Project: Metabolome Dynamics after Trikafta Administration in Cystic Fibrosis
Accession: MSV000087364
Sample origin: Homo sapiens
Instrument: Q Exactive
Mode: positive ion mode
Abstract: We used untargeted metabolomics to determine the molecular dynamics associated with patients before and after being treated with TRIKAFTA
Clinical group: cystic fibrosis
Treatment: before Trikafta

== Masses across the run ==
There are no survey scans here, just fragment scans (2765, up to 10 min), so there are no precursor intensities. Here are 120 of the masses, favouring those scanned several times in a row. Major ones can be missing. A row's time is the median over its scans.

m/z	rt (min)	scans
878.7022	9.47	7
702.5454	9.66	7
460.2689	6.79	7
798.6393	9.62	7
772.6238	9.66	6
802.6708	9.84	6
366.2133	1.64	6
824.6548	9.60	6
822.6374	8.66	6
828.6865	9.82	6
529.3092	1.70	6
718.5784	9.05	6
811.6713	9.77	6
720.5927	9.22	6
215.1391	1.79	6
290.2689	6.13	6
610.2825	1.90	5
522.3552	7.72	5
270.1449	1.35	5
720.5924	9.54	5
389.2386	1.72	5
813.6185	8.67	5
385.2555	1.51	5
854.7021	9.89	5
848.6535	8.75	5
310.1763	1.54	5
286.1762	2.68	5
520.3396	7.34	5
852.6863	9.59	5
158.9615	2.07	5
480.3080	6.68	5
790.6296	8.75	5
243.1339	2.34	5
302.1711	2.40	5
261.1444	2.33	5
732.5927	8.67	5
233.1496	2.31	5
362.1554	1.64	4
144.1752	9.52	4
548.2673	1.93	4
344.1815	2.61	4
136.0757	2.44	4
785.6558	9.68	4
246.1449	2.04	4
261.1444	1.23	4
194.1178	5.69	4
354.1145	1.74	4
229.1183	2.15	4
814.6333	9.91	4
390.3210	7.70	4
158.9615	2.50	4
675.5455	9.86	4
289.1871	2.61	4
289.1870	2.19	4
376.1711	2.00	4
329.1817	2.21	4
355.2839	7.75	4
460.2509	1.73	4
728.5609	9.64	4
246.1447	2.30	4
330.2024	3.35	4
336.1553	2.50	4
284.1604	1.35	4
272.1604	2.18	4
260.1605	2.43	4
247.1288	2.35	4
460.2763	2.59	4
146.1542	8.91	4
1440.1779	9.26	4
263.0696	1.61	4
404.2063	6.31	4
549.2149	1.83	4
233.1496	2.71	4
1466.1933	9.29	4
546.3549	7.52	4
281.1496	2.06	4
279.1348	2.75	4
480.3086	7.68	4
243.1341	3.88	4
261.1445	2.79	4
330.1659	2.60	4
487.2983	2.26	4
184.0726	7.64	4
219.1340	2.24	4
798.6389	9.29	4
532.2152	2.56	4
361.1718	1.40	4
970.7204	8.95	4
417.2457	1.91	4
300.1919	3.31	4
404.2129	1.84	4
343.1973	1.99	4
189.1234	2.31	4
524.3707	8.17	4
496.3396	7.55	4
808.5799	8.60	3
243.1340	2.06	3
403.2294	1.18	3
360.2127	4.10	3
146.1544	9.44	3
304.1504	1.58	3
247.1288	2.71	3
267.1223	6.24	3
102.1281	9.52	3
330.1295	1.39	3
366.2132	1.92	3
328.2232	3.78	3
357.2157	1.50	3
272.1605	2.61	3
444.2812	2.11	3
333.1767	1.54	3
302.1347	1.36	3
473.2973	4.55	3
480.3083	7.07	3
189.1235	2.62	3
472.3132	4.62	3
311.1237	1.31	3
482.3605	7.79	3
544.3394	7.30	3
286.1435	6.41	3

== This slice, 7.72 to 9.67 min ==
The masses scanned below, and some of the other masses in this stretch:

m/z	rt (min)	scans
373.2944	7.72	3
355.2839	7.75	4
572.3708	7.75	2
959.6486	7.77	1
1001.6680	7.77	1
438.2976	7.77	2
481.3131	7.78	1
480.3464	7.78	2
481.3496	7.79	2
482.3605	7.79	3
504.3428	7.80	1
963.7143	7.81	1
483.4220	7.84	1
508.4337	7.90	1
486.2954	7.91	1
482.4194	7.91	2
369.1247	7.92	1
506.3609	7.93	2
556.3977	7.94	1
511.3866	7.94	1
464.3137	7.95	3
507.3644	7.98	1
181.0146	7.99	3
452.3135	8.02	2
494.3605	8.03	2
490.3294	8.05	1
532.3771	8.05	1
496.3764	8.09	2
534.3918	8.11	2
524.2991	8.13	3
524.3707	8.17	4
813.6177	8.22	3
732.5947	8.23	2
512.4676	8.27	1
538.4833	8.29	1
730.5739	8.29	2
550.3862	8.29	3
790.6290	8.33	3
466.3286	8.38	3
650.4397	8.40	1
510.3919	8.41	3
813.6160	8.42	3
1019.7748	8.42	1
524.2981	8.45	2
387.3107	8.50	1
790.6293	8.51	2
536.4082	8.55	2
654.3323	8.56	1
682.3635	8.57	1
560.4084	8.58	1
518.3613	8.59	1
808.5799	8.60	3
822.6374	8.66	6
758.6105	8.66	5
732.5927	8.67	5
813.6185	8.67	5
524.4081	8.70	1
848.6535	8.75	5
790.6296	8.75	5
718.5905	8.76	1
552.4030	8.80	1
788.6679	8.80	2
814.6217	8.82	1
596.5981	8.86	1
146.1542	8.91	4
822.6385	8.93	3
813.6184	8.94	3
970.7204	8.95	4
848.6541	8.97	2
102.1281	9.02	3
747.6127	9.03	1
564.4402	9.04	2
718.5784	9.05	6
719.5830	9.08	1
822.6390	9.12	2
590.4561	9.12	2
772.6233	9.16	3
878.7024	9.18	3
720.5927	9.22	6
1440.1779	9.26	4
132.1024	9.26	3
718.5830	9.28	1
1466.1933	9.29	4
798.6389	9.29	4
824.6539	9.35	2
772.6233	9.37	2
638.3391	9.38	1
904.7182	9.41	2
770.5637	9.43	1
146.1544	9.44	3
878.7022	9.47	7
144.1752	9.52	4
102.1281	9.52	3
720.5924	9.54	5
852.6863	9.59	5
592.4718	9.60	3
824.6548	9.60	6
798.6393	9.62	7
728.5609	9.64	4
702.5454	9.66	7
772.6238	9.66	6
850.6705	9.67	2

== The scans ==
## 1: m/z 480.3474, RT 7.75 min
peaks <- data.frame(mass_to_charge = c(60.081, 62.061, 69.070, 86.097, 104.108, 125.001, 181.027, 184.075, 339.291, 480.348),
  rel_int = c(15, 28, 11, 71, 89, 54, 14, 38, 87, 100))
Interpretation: Formula candidates: C31H46NO3+ 0.73. If right, neutral C31H45NO3, [M+H]+. Assuming C31H46NO3+: assigned ions: 104.108 C5H14NO+, 86.097 C5H12N+, 69.070 C5H9+, 62.061 C2H8NO+, 60.081 C3H10N+.

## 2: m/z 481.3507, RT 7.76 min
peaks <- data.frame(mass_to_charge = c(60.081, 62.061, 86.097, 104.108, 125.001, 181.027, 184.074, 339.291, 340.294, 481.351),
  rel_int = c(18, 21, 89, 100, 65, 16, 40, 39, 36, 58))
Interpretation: Fragments with one fitting formula: 104.108 C5H14NO+, 86.097 C5H12N+, 62.061 C2H8NO+, 60.081 C3H10N+.

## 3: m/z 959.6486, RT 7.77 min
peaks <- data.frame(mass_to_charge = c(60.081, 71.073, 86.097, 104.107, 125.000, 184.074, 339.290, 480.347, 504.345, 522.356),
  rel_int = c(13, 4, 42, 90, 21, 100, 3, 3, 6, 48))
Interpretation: Fragments with one fitting formula: 104.107 C5H14NO+, 86.097 C5H12N+, 60.081 C3H10N+.

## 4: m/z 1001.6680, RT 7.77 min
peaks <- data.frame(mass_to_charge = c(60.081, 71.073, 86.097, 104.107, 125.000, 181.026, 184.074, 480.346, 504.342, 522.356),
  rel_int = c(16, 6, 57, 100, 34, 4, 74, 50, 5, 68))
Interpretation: Tentative composition C48H104KN2O12P2+. This ion alone may not settle the call.
Peak formulas, by exact mass:
60.081 C3H10N+
86.097 C5H12N+
104.107 C5H14NO+

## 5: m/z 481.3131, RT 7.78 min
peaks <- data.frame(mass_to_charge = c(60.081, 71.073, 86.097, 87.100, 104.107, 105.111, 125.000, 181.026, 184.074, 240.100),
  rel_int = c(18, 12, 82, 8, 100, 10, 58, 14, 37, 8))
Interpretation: Tentatively the lipid LPC 15:1 (C23H46NO7P, [M+H]+). The selected precursor is its M+1 isotope peak.

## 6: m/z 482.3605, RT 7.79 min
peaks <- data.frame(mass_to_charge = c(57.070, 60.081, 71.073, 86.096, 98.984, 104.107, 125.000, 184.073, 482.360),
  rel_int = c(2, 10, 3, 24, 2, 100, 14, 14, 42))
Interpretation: Lipid LPC O-16:0 (C24H52NO6P, [M+H]+), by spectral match. Branching and the place of the chain on the backbone are not determined.
Peak formulas, by exact mass:
57.070 C4H9+
60.081 C3H10N+
86.096 C5H12N+
104.107 C5H14NO+
125.000 C2H6O4P+
184.073 C5H15NO4P+
482.360 C24H53NO6P+ (precursor)

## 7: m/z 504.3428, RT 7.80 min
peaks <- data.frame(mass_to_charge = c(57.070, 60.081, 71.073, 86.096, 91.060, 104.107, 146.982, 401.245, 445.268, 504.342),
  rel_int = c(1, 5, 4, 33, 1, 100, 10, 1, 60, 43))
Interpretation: Elutes with scan 6, and together they fit one molecule, C24H52NO6P, as [M+H]+ there and [M+Na]+ here. Tentatively the lipid LPC O-16:0 (C24H52NO6P, [M+Na]+).
Peak formulas, by exact mass:
60.081 C3H10N+
86.096 C5H12N+
104.107 C5H14NO+
146.982 C2H5NaO4P+
445.268 C21H43NaO6P+ (loss of C3H9N)
504.342 C24H52NNaO6P+ (precursor)

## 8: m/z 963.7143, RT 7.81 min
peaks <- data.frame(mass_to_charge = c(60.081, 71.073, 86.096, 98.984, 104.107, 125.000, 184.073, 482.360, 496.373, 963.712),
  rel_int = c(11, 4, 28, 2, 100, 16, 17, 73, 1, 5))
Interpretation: Elutes with scan 6, and together they fit one molecule, C24H52NO6P, as [M+H]+ there and [2M+H]+ here. The ion is then C48H105N2O12P2+.
Peak formulas, by exact mass:
60.081 C3H10N+
86.096 C5H12N+
104.107 C5H14NO+
125.000 C2H6O4P+
184.073 C5H15NO4P+
482.360 C24H53NO6P+
963.712 C48H105N2O12P2+ (precursor)

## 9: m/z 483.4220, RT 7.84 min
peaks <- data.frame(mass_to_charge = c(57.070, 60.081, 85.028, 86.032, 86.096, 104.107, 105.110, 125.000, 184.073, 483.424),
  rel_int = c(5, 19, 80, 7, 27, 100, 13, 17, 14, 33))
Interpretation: Tentative composition C29H56NO4+. The selected precursor is its M+1 isotope peak.

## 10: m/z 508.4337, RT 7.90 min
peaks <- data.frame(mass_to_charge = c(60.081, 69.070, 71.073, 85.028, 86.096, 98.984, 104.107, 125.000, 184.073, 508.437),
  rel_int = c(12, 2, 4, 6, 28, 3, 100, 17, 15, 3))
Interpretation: Tentative composition C31H58NO4+. A better scan would help confirm this.
Peak formulas, by exact mass:
60.081 C3H10N+
85.028 C4H5O2+
86.096 C5H12N+
104.107 C5H14NO+
508.437 C31H58NO4+ (precursor)

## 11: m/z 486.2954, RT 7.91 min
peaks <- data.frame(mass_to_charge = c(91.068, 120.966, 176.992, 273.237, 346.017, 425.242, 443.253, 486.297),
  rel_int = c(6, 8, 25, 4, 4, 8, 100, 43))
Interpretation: Probably LPE O-18:2, C23H46NO6P, as [M+Na]+.
Peak formulas, by exact mass:
176.992 C3H7NaO5P+
425.242 C21H39NaO5P+ (loss of C2H7NO)
443.253 C21H41NaO6P+ (loss of C2H5N)
486.297 C23H46NNaO6P+ (precursor)

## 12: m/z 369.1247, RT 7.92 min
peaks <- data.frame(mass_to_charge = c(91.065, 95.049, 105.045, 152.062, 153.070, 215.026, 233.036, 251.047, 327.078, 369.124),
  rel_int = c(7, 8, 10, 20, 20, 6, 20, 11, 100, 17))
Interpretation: Tentatively diphenyl (4-propan-2-ylphenyl) phosphate, CC(C)c1ccc(OP(=O)(Oc2ccccc2)Oc2ccccc2)cc1 or a related isomer (C21H21O4P, [M+H]+). Class: Organic phosphoric acids and derivatives.
Peak formulas, by exact mass:
95.049 C6H7O+
152.062 C12H8+•
153.070 C12H9+
233.036 C12H10O3P+ (loss of C9H12O)
251.047 C12H12O4P+ (loss of C9H10)
327.078 C18H16O4P+ (loss of C3H6)
369.124 C21H22O4P+ (precursor)

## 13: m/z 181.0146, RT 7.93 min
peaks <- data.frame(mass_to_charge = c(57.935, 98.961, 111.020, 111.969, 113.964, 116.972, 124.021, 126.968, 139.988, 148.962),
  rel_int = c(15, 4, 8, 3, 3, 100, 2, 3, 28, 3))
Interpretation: Reads as inorganic or metal-containing ion.

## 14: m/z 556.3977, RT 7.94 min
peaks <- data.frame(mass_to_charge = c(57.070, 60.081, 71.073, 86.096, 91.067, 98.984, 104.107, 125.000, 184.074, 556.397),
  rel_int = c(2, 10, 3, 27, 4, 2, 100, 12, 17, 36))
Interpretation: Fragments with one fitting formula: 104.107 C5H14NO+, 86.096 C5H12N+, 60.081 C3H10N+. Formula candidates: C27H59NO8P+ 0.47.

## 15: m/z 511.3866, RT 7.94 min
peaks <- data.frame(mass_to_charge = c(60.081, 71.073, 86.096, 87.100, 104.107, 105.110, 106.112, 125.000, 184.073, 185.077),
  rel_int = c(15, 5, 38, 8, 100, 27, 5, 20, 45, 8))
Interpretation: Tentatively the lipid LPC O-17:1 (C25H52NO6P, [M+NH4]+). This ion alone may not settle the call.
Peak formulas, by exact mass:
60.081 C3H10N+
86.096 C5H12N+
104.107 C5H14NO+
125.000 C2H6O4P+
184.073 C5H15NO4P+

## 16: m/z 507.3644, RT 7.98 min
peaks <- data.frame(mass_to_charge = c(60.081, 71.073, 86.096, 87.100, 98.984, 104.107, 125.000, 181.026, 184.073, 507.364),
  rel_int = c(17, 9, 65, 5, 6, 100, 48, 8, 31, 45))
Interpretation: Probably LPC O-18:2, C26H52NO6P, as [M+H]+. The selected precursor is its M+1 isotope peak.

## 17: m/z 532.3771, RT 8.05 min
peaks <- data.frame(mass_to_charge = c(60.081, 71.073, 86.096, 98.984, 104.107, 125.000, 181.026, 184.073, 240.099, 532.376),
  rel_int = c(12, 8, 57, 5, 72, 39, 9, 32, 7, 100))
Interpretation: Tentatively the lipid LPC O-20:3 (C28H54NO6P, [M+H]+).
Peak formulas, by exact mass:
60.081 C3H10N+
86.096 C5H12N+
98.984 H4O4P+
104.107 C5H14NO+
125.000 C2H6O4P+
181.026 C5H10O5P+
184.073 C5H15NO4P+
240.099 C8H19NO5P+
532.376 C28H55NO6P+ (precursor)

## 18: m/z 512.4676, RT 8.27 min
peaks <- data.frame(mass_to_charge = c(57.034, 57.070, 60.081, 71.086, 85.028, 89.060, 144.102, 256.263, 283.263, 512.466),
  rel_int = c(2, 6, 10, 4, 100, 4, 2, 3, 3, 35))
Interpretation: Level 3: CAR 24:0 | C31H61NO4 | [M+H]+.
Peak formulas, by exact mass:
57.070 C4H9+
60.081 C3H10N+
85.028 C4H5O2+
512.466 C31H62NO4+ (precursor)

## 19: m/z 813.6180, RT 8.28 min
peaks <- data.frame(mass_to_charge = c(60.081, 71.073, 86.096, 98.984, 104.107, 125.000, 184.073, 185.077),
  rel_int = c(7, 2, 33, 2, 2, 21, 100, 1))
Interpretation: Probably PC 38:3, C46H86NO8P, as [M+H]+. The selected precursor is its M+1 isotope peak.

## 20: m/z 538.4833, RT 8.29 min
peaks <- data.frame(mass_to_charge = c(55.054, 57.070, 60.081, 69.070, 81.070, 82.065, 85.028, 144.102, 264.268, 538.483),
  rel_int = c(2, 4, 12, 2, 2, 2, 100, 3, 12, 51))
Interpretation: Ion formula C33H64NO4+; adduct and structure open.
Peak formulas, by exact mass:
60.081 C3H10N+
85.028 C4H5O2+
264.268 C18H34N+
538.483 C33H64NO4+ (precursor)

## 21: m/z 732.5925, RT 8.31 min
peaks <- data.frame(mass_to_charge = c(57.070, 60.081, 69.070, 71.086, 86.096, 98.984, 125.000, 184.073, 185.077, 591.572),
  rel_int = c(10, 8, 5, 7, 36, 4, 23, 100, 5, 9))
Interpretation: The ion is best explained as C41H83NO7P+.
Peak formulas, by exact mass:
57.070 C4H9+
60.081 C3H10N+
69.070 C5H9+
71.086 C5H11+
86.096 C5H12N+
98.984 H4O4P+
125.000 C2H6O4P+
184.073 C5H15NO4P+
591.572 C39H75O3+ (loss of C2H8NO4P)

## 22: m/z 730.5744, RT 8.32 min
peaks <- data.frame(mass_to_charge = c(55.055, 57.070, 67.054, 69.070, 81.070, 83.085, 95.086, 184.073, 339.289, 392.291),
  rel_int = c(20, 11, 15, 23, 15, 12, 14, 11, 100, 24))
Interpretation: Ion formula C41H81NO7P+; adduct and structure open.
Peak formulas, by exact mass:
55.055 C4H7+
57.070 C4H9+
67.054 C5H7+
69.070 C5H9+
81.070 C6H9+
83.085 C6H11+
95.086 C7H11+
184.073 C5H15NO4P+
339.289 C21H39O3+
392.291 C20H43NO4P+

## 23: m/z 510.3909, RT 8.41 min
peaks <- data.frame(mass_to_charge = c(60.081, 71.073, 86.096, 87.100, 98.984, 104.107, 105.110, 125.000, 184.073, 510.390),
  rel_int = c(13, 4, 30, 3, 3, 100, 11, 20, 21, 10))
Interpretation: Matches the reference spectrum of LPC O-18:0: C26H56NO6P, ion [M+H]+. Branching and the place of the chain on the backbone are not determined.
Peak formulas, by exact mass:
60.081 C3H10N+
86.096 C5H12N+
104.107 C5H14NO+
125.000 C2H6O4P+
184.073 C5H15NO4P+
510.390 C26H57NO6P+ (precursor)

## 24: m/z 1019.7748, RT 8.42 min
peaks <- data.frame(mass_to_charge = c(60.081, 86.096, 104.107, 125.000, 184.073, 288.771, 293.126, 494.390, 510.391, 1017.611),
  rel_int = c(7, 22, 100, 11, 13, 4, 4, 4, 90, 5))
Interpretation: Comes out with scan 23, and together they fit one molecule, C26H56NO6P, as [M+H]+ there and [2M+H]+ here. That would make the ion C52H113N2O12P2+.
Peak formulas, by exact mass:
60.081 C3H10N+
86.096 C5H12N+
104.107 C5H14NO+
125.000 C2H6O4P+
184.073 C5H15NO4P+
293.126 C11H22N2O5P+
510.391 C26H57NO6P+

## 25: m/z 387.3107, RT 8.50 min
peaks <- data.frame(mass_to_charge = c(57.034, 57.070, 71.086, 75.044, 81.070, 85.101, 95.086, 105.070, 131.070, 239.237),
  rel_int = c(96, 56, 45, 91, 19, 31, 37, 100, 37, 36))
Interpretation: Formula C22H42O5 ([M+H]+), rings plus double bonds: 2. No structure assigned.
Peak formulas, by exact mass:
57.034 C3H5O+
57.070 C4H9+
71.086 C5H11+
75.044 C3H7O2+
81.070 C6H9+
85.101 C6H13+
95.086 C7H11+
105.070 C8H9+
131.070 C6H11O3+
239.237 C16H31O+ (loss of C6H12O4)

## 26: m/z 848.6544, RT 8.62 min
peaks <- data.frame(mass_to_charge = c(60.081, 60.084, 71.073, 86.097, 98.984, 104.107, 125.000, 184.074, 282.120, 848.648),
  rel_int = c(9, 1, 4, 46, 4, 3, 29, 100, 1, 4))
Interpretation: [M+H]+ of PC O-42:6, C50H90NO7P (rule-based lipid annotation). Only the total of carbons and double bonds is known.
Peak formulas, by exact mass:
60.081 C3H10N+
86.097 C5H12N+
98.984 H4O4P+
125.000 C2H6O4P+
184.074 C5H15NO4P+
848.648 C50H91NO7P+ (precursor)

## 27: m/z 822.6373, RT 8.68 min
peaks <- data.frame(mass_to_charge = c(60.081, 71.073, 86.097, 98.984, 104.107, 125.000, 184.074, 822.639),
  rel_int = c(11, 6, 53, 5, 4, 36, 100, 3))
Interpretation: ether phosphatidylcholine; PC O-40:5; C48H88NO7P; [M+H]+.
Peak formulas, by exact mass:
60.081 C3H10N+
86.097 C5H12N+
98.984 H4O4P+
104.107 C5H14NO+
125.000 C2H6O4P+
184.074 C5H15NO4P+
822.639 C48H89NO7P+ (precursor)

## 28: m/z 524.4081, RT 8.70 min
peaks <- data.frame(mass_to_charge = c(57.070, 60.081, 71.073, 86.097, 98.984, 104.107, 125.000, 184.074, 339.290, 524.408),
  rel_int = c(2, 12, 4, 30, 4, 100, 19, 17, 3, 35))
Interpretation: C27H59NO6P+; most likely C27H58NO6P as [M+H]+. No structure assigned. Class: Glycerophospholipids.
Peak formulas, by exact mass:
60.081 C3H10N+
86.097 C5H12N+
104.107 C5H14NO+
125.000 C2H6O4P+
184.074 C5H15NO4P+
524.408 C27H59NO6P+ (precursor)

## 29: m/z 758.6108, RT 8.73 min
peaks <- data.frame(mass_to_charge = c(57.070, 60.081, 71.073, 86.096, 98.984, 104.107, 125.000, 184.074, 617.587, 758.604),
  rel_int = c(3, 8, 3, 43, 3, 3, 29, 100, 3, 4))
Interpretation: Fragments with one fitting formula: 86.096 C5H12N+, 60.081 C3H10N+. Formula candidates: C41H85NNaO9+ 0.16.

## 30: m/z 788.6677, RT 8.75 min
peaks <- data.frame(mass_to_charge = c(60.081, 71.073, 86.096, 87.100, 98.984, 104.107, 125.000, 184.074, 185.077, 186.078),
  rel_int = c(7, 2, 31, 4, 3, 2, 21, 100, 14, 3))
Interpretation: Fragments with one fitting formula: 86.096 C5H12N+, 60.081 C3H10N+.

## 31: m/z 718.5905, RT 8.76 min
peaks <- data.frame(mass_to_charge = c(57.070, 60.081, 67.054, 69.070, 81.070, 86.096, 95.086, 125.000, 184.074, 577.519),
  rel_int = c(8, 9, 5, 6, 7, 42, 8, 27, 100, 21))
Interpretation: Fragments with one fitting formula: 95.086 C7H11+, 86.096 C5H12N+, 81.070 C6H9+, 69.070 C5H9+, 60.081 C3H10N+, 57.070 C4H9+. Formula candidates: C44H81NO4P+ 0.15.

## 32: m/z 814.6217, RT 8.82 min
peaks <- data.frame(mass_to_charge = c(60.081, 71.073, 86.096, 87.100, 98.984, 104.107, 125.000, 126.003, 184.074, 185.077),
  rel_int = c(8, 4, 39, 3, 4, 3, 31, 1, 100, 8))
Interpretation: Tentatively the lipid PC 38:3 (C46H86NO8P, [M+H]+). The selected precursor is its M+2 isotope peak.

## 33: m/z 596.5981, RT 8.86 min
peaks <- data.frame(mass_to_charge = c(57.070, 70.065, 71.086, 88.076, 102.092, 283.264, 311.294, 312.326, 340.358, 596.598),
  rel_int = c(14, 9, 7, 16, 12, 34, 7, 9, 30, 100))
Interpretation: Ion formula C38H78NO3+; adduct and structure open.
Peak formulas, by exact mass:
57.070 C4H9+
71.086 C5H11+
283.264 C18H35O2+
311.294 C20H39O2+
312.326 C20H42NO+
340.358 C22H46NO+
596.598 C38H78NO3+ (precursor)

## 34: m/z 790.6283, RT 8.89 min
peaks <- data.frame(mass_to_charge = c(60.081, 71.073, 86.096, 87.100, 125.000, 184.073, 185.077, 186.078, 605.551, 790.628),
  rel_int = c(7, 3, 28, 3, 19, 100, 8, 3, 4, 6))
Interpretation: Fragments are those of a phosphatidylcholine. Mass fits PC 36:0, C44H88NO8P, as [M+H]+. Only the total of carbons and double bonds is known.
Peak formulas, by exact mass:
60.081 C3H10N+
86.096 C5H12N+
125.000 C2H6O4P+
184.073 C5H15NO4P+
605.551 C39H73O4+
790.628 C44H89NO8P+ (precursor)

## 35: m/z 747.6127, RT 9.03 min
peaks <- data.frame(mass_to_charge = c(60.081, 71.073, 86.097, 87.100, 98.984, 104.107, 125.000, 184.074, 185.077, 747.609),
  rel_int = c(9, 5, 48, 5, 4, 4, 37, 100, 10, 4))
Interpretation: Fragments with one fitting formula: 86.097 C5H12N+, 60.081 C3H10N+.

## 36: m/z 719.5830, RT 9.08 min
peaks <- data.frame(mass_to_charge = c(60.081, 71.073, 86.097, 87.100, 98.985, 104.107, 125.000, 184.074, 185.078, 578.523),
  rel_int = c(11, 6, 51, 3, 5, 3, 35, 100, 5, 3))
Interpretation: Fragments with one fitting formula: 86.097 C5H12N+, 60.081 C3H10N+.

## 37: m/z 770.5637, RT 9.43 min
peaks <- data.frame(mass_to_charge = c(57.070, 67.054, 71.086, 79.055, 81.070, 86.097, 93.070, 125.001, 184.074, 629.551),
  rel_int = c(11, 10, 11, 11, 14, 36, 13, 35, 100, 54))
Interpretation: Tentative composition C41H82NNaO8P+. This ion alone may not settle the call.
Peak formulas, by exact mass:
57.070 C4H9+
67.054 C5H7+
71.086 C5H11+
79.055 C6H7+
81.070 C6H9+
86.097 C5H12N+
93.070 C7H9+

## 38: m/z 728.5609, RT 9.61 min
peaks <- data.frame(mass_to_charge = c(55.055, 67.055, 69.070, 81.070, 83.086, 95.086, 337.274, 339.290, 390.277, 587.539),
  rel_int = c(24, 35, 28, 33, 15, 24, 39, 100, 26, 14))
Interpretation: C41H79NO7P+; most likely C41H78NO7P as [M+H]+. No structure assigned. Class: Glycerophospholipids.
Peak formulas, by exact mass:
55.055 C4H7+
67.055 C5H7+
69.070 C5H9+
81.070 C6H9+
83.086 C6H11+
95.086 C7H11+
337.274 C21H37O3+
339.290 C21H39O3+
587.539 C39H71O3+ (loss of C2H8NO4P)

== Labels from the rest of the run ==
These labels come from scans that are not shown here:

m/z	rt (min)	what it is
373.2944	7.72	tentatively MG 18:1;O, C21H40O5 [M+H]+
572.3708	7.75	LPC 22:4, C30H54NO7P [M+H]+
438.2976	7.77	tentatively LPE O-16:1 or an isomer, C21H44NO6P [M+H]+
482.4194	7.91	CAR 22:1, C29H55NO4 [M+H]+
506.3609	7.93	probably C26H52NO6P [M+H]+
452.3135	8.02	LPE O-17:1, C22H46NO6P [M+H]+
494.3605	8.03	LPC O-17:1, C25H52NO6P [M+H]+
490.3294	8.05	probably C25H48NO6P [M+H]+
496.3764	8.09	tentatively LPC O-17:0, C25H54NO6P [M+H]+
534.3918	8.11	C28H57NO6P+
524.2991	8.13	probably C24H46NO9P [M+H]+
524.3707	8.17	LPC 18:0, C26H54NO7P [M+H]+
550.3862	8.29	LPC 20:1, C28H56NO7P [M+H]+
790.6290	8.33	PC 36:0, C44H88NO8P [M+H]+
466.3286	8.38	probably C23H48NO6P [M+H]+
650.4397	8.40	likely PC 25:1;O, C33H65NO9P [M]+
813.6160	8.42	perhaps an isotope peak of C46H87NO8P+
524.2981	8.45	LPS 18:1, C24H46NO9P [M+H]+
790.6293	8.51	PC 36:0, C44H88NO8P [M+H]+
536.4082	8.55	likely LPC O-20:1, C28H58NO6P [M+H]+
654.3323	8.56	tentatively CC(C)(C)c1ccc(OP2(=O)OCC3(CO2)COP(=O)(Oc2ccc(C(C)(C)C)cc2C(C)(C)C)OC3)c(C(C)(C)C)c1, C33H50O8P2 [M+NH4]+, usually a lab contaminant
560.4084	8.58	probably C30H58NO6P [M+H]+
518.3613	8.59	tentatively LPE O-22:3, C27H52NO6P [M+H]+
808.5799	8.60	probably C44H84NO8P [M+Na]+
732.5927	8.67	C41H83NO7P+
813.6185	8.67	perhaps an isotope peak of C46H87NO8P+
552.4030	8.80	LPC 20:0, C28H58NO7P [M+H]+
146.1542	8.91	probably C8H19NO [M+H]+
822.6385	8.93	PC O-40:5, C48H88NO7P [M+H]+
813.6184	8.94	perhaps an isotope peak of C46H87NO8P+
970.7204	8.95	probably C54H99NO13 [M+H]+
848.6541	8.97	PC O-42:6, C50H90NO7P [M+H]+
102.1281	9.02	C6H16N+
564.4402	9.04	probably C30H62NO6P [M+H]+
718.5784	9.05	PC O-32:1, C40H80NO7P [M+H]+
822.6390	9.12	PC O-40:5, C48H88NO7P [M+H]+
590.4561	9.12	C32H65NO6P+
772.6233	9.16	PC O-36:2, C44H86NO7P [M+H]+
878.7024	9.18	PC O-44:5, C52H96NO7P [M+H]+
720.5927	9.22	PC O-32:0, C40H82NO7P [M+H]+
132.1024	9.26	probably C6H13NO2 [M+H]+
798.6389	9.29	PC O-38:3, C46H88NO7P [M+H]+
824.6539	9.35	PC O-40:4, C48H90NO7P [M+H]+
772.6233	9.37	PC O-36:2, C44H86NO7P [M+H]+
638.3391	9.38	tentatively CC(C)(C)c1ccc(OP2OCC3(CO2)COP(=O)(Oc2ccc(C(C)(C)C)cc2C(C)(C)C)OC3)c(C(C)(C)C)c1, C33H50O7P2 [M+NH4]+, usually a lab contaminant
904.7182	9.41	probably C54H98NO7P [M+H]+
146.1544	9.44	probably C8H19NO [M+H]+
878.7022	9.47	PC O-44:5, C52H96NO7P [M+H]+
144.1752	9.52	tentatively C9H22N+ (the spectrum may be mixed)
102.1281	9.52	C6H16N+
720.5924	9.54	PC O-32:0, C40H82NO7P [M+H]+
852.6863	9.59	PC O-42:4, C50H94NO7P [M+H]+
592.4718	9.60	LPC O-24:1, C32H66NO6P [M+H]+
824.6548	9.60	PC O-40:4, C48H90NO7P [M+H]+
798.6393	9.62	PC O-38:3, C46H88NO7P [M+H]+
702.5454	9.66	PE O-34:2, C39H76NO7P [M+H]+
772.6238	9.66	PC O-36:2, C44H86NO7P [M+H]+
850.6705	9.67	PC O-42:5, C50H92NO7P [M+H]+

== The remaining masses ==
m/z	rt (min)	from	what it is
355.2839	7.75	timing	probably [M+H-H2O]+ of the molecule that gives 373.2944 (tentatively MG 18:1;O)
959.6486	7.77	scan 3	unknown
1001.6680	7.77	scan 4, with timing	probably [2M+K]+ of the molecule that gives 482.3605 (putatively LPC O-16:0)
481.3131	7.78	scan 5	perhaps an isotope peak of C23H47NO7P+
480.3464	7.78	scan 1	unknown
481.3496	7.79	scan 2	unknown
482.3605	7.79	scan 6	putatively LPC O-16:0, C24H52NO6P [M+H]+
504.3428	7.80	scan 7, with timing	probably [M+Na]+ of the molecule that gives 482.3605 (putatively LPC O-16:0)
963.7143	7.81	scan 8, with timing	probably [2M+H]+ of the molecule that gives 482.3605 (putatively LPC O-16:0)
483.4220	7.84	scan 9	perhaps an isotope peak of C29H56NO4+
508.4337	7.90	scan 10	tentatively C31H58NO4+
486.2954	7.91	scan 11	likely LPE O-18:2, C23H46NO6P [M+Na]+
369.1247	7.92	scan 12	tentatively diphenyl (4-propan-2-ylphenyl) phosphate or an isomer, C21H21O4P [M+H]+, usually a lab contaminant
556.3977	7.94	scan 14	unknown
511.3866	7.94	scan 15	tentatively LPC O-17:1, C25H52NO6P [M+NH4]+
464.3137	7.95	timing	probably [M+H]+ of the molecule that gives 486.2954 (likely LPE O-18:2)
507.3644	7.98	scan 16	perhaps an isotope peak of C26H53NO6P+
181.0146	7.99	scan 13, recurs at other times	probably an inorganic or metal-containing ion (perhaps background, or a peak's tail)
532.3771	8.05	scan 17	tentatively LPC O-20:3, C28H54NO6P [M+H]+
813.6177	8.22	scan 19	perhaps an isotope peak of C46H87NO8P+
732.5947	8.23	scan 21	C41H83NO7P+
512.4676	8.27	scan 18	CAR 24:0, C31H61NO4 [M+H]+
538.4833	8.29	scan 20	C33H64NO4+
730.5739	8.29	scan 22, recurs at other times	C41H81NO7P+ (perhaps background, or a peak's tail)
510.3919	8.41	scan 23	putatively LPC O-18:0, C26H56NO6P [M+H]+
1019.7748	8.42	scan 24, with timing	probably [2M+H]+ of the molecule that gives 510.3919 (putatively LPC O-18:0)
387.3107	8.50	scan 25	probably C22H42O5 [M+H]+
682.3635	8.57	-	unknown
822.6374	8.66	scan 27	PC O-40:5, C48H88NO7P [M+H]+
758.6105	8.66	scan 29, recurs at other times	unknown (perhaps background, or a peak's tail)
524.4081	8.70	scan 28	probably C27H58NO6P [M+H]+
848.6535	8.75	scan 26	PC O-42:6, C50H90NO7P [M+H]+
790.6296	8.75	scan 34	PC 36:0, C44H88NO8P [M+H]+
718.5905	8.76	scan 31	unknown
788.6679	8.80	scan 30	unknown
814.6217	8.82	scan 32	perhaps an isotope peak of C46H87NO8P+
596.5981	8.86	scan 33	C38H78NO3+
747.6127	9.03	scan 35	unknown
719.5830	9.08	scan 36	unknown
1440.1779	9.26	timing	probably [2M+H]+ of the molecule that gives 720.5927 (PC O-32:0)
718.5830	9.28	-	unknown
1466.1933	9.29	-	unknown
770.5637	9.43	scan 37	tentatively C41H82NNaO8P+
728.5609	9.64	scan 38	probably C41H78NO7P [M+H]+

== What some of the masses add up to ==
- At 7.72 min, 2 masses probably come from one molecule, tentatively MG 18:1;O (C21H40O5): 373.2944 [M+H]+ and 355.2839 [M+H-H2O]+.
- At 7.79 min, 4 masses probably come from one molecule, putatively LPC O-16:0 (C24H52NO6P): 482.3605 [M+H]+, 504.3428 [M+Na]+, 963.7143 [2M+H]+ and 1001.6680 [2M+K]+.
- At 7.91 min, 2 masses probably come from one molecule, likely LPE O-18:2 (C23H46NO6P): 486.2954 [M+Na]+ and 464.3137 [M+H]+.
- At 8.41 min, 2 masses probably come from one molecule, putatively LPC O-18:0 (C26H56NO6P): 510.3919 [M+H]+ and 1019.7748 [2M+H]+.
- At 9.22 min, 2 masses probably come from one molecule, PC O-32:0 (C40H82NO7P): 720.5927 [M+H]+ and 1440.1779 [2M+H]+.